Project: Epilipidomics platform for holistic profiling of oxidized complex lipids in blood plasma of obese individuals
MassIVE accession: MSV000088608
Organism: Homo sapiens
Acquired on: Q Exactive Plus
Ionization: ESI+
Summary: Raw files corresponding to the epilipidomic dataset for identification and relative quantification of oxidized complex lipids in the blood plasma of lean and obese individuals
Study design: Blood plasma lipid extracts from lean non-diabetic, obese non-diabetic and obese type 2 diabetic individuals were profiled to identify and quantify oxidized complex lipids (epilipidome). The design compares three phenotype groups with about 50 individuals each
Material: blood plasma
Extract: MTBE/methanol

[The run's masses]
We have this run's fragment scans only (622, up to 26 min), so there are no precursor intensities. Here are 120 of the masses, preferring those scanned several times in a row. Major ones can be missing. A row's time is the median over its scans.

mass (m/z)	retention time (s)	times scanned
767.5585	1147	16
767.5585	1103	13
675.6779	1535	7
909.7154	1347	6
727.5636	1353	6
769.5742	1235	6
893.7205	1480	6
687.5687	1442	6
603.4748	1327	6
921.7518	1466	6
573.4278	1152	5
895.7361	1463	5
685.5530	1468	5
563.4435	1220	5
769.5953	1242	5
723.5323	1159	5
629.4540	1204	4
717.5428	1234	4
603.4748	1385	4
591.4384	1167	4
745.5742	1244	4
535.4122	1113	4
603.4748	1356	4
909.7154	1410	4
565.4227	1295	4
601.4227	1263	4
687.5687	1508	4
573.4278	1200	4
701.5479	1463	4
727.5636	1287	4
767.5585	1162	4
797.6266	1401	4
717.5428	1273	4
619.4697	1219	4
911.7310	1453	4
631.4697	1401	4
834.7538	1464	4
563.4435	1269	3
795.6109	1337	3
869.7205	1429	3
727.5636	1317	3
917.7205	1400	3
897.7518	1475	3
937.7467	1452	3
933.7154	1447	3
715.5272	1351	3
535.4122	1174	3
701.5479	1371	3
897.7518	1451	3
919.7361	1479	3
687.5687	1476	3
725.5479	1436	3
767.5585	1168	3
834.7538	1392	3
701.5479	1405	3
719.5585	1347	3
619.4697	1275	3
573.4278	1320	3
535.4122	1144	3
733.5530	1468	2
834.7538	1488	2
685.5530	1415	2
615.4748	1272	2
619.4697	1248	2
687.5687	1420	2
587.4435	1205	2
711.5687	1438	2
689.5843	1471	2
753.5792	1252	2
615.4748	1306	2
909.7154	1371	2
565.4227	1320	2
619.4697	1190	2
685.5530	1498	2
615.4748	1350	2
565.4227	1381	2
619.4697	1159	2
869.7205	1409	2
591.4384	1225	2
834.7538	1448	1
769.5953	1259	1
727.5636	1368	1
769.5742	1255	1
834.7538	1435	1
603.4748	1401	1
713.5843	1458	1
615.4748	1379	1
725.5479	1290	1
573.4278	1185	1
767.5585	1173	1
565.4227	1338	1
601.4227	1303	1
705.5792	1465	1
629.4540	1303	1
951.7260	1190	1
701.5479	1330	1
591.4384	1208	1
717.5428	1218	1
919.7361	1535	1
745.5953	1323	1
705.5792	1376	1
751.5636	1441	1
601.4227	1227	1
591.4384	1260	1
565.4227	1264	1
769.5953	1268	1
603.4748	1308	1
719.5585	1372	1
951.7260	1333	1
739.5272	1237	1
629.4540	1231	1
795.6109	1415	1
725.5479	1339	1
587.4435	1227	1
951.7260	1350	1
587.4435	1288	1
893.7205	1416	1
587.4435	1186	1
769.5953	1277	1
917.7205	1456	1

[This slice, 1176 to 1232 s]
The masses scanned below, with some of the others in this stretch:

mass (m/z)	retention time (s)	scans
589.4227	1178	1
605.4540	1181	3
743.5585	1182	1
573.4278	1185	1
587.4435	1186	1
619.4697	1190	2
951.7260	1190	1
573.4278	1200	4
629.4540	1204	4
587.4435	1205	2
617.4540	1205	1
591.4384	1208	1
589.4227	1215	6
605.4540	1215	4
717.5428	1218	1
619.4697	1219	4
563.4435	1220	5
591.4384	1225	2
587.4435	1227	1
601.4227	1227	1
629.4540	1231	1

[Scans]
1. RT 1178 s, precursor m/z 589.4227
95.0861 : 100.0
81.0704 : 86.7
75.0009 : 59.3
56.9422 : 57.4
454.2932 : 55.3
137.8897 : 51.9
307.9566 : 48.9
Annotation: Best ion formula, uncertain: C32H62O7P+. A better scan would help confirm this.

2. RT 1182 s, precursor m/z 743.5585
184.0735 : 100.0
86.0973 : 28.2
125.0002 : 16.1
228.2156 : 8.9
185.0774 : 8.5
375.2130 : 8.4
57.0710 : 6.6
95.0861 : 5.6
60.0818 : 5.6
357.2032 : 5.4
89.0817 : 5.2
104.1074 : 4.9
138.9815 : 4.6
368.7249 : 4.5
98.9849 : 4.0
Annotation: Low-mass fragments fit 95.0861 C7H11+, 86.0973 C5H12N+. No formula scored well. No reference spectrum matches.

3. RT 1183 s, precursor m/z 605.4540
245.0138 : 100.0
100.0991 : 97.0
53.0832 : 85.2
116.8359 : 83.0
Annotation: Best ion formula, uncertain: C33H66O7P+. A better scan would help confirm this. Some main peaks are unassigned, so the spectrum may be mixed.

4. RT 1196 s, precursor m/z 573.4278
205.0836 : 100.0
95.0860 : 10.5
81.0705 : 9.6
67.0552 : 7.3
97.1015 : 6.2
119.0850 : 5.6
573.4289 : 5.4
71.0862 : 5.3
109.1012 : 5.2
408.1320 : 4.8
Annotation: Best ion formula, uncertain: C37H58NaO3+. (p = 0.67). Class: Steroids and steroid derivatives.
Peak formulas, by exact mass:
m/z 67.0552 C5H7+
m/z 71.0862 C5H11+
m/z 81.0705 C6H9+
m/z 95.0860 C7H11+
m/z 97.1015 C7H13+
m/z 109.1012 C8H13+
m/z 205.0836 C10H14NaO3+
m/z 573.4289 C37H58NaO3+ (precursor)

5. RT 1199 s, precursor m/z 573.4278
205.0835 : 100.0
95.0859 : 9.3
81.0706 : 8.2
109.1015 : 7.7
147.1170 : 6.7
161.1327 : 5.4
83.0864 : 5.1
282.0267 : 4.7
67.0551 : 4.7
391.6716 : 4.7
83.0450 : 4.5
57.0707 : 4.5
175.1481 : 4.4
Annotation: Best ion formula, uncertain: C37H58NaO3+. (p = 0.67). Class: Steroids and steroid derivatives.
Peak formulas, by exact mass:
m/z 57.0707 C4H9+
m/z 67.0551 C5H7+
m/z 81.0706 C6H9+
m/z 83.0864 C6H11+
m/z 95.0859 C7H11+
m/z 109.1015 C8H13+
m/z 147.1170 C11H15+
m/z 161.1327 C12H17+
m/z 175.1481 C13H19+
m/z 205.0835 C10H14NaO3+

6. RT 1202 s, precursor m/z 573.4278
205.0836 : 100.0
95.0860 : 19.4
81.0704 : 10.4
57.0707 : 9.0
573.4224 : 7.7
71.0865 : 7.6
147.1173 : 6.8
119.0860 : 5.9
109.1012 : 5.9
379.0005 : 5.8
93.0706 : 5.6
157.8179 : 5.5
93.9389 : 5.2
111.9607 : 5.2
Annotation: Best ion formula, uncertain: C37H58NaO3+. (p = 0.67). Class: Steroids and steroid derivatives.
Peak formulas, by exact mass:
m/z 57.0707 C4H9+
m/z 71.0865 C5H11+
m/z 81.0704 C6H9+
m/z 93.0706 C7H9+
m/z 95.0860 C7H11+
m/z 109.1012 C8H13+
m/z 119.0860 C9H11+
m/z 147.1173 C11H15+
m/z 205.0836 C10H14NaO3+

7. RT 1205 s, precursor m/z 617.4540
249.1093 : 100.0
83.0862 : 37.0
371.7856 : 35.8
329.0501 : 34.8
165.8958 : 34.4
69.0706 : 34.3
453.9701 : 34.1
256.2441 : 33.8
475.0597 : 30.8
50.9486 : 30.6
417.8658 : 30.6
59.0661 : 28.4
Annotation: Best ion formula, uncertain: C34H66O7P+. A better scan would help confirm this. Some main peaks are unassigned, so the spectrum may be mixed.

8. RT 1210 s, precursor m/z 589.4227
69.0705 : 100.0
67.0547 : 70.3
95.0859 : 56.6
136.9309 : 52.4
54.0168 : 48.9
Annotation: Best ion formula, uncertain: C32H62O7P+. A better scan would help confirm this. (p = 0.69).
Candidates for C32H63O8P [M+H-H2O]+, with the chance of each:
0.18 CCCCCCCCCCCCCC(=O)OCC(COP(=O)(O)OC)OC(=O)CCCCCCCCCCCCC
0.82 something else
Peak formulas, by exact mass:
m/z 67.0547 C5H7+
m/z 69.0705 C5H9+
m/z 95.0859 C7H11+

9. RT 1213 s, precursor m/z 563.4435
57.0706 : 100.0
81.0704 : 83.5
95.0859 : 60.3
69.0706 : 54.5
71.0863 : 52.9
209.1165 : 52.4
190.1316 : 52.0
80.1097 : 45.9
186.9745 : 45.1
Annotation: C36H60NaO3+; most likely C36H60O3 as [M+Na]+. No structure assigned. (p = 0.74). Class: Steroids and steroid derivatives. A better scan would help confirm this.
Candidates for C36H60O3 [M+Na]+, with the chance of each:
0.12 CC(=O)CCCCCCC(=O)OC1CCC2(C)C(=CCC3C2CCC2(C)C(C(C)CCCC(C)C)CCC32)C1
0.11 CC(C)CCCC(C)C1CCC2C3CC=C4CC(OC(=O)CCCCCCCC=O)CCC4(C)C3CCC12C
0.77 something else
Peak formulas, by exact mass:
m/z 57.0706 C4H9+
m/z 69.0706 C5H9+
m/z 71.0863 C5H11+
m/z 81.0704 C6H9+
m/z 95.0859 C7H11+
m/z 209.1165 C10H18NaO3+

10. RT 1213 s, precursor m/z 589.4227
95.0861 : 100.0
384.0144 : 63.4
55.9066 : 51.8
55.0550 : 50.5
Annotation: A weak lead: PA 29:0, C32H63O8P, [M+H-H2O]+. A better scan would help confirm this. (p = 0.66).
Peak formulas, by exact mass:
m/z 55.0550 C4H7+
m/z 95.0861 C7H11+

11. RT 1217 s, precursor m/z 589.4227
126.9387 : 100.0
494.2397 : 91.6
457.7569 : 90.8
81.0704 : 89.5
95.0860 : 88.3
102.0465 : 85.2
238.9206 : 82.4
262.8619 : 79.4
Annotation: Best ion formula, uncertain: C32H62O7P+. A better scan would help confirm this.

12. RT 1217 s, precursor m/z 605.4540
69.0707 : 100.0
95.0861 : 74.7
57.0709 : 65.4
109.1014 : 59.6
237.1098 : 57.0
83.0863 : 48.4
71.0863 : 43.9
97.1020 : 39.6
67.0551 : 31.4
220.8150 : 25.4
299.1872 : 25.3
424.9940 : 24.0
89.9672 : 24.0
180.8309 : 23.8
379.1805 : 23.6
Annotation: Low-mass fragments fit 109.1014 C8H13+, 97.1020 C7H13+, 95.0861 C7H11+, 83.0863 C6H11+. No formula scored well. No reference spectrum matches.

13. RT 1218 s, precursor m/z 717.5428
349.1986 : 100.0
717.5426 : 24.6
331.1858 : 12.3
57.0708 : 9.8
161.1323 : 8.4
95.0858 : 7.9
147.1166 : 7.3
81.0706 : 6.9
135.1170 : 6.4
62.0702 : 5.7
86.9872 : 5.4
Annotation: Best ion formula, uncertain: C45H74NaO5+.

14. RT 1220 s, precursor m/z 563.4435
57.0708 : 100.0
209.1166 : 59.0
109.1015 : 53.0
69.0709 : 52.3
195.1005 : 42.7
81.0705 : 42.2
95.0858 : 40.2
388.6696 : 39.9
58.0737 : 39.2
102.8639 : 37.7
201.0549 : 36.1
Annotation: C36H60NaO3+; most likely C36H60O3 as [M+Na]+. No structure assigned. A better scan would help confirm this. (p = 0.74).
Candidates for C36H60O3 [M+Na]+, with the chance of each:
0.12 CC(=O)CCCCCCC(=O)OC1CCC2(C)C(=CCC3C2CCC2(C)C(C(C)CCCC(C)C)CCC32)C1
0.11 CC(C)CCCC(C)C1CCC2C3CC=C4CC(OC(=O)CCCCCCCC=O)CCC4(C)C3CCC12C
0.77 something else
Peak formulas, by exact mass:
m/z 57.0708 C4H9+
m/z 69.0709 C5H9+
m/z 81.0705 C6H9+
m/z 95.0858 C7H11+
m/z 109.1015 C8H13+
m/z 195.1005 C9H16NaO3+
m/z 209.1166 C10H18NaO3+

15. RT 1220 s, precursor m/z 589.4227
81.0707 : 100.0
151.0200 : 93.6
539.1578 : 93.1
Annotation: Best ion formula, uncertain: C32H62O7P+. A better scan would help confirm this.

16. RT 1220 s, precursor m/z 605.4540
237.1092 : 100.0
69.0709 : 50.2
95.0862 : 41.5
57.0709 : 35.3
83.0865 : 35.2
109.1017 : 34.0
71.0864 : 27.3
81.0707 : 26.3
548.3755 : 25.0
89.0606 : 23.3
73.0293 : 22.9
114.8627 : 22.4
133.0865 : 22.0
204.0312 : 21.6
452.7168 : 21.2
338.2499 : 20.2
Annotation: Low-mass fragments fit 133.0865 C6H13O3+, 109.1017 C8H13+, 95.0862 C7H11+. No formula scored well. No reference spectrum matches.

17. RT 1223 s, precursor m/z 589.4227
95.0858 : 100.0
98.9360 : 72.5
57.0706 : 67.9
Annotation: A weak lead: PA 29:0, C32H63O8P, [M+H-H2O]+. (p = 0.56).
Peak formulas, by exact mass:
m/z 57.0706 C4H9+
m/z 95.0858 C7H11+

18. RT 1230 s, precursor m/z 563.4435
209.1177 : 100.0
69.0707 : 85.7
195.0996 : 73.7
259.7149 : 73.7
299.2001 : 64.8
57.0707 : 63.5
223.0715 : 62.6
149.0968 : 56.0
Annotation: C36H60NaO3+; most likely C36H60O3 as [M+Na]+. No structure assigned. A better scan would help confirm this. (p = 0.74).
Candidates for C36H60O3 [M+Na]+, with the chance of each:
0.12 CC(=O)CCCCCCC(=O)OC1CCC2(C)C(=CCC3C2CCC2(C)C(C(C)CCCC(C)C)CCC32)C1
0.11 CC(C)CCCC(C)C1CCC2C3CC=C4CC(OC(=O)CCCCCCCC=O)CCC4(C)C3CCC12C
0.77 something else
Peak formulas, by exact mass:
m/z 57.0707 C4H9+
m/z 69.0707 C5H9+
m/z 149.0968 C10H13O+
m/z 195.0996 C9H16NaO3+
m/z 209.1177 C12H17O3+
m/z 299.2001 C18H28NaO2+

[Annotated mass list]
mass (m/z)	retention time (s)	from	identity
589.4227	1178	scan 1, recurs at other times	tentatively C32H62O7P+ (perhaps background, or a peak's tail)
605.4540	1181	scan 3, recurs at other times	tentatively C33H66O7P+ (the spectrum may be mixed) (perhaps background, or a peak's tail)
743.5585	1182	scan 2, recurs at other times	unassigned (perhaps background, or a peak's tail)
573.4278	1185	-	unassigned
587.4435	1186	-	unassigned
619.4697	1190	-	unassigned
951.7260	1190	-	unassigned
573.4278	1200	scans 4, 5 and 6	tentatively C37H58NaO3+
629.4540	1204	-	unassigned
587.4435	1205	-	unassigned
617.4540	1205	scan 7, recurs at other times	tentatively C34H66O7P+ (the spectrum may be mixed) (perhaps background, or a peak's tail)
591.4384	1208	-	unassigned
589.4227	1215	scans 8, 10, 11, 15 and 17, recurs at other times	tentatively PA 29:0, C32H63O8P [M+H-H2O]+ (perhaps background, or a peak's tail)
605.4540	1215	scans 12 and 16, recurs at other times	unassigned (perhaps background, or a peak's tail)
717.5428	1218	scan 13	tentatively C45H74NaO5+
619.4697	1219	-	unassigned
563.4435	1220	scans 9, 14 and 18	probably C36H60O3 [M+Na]+
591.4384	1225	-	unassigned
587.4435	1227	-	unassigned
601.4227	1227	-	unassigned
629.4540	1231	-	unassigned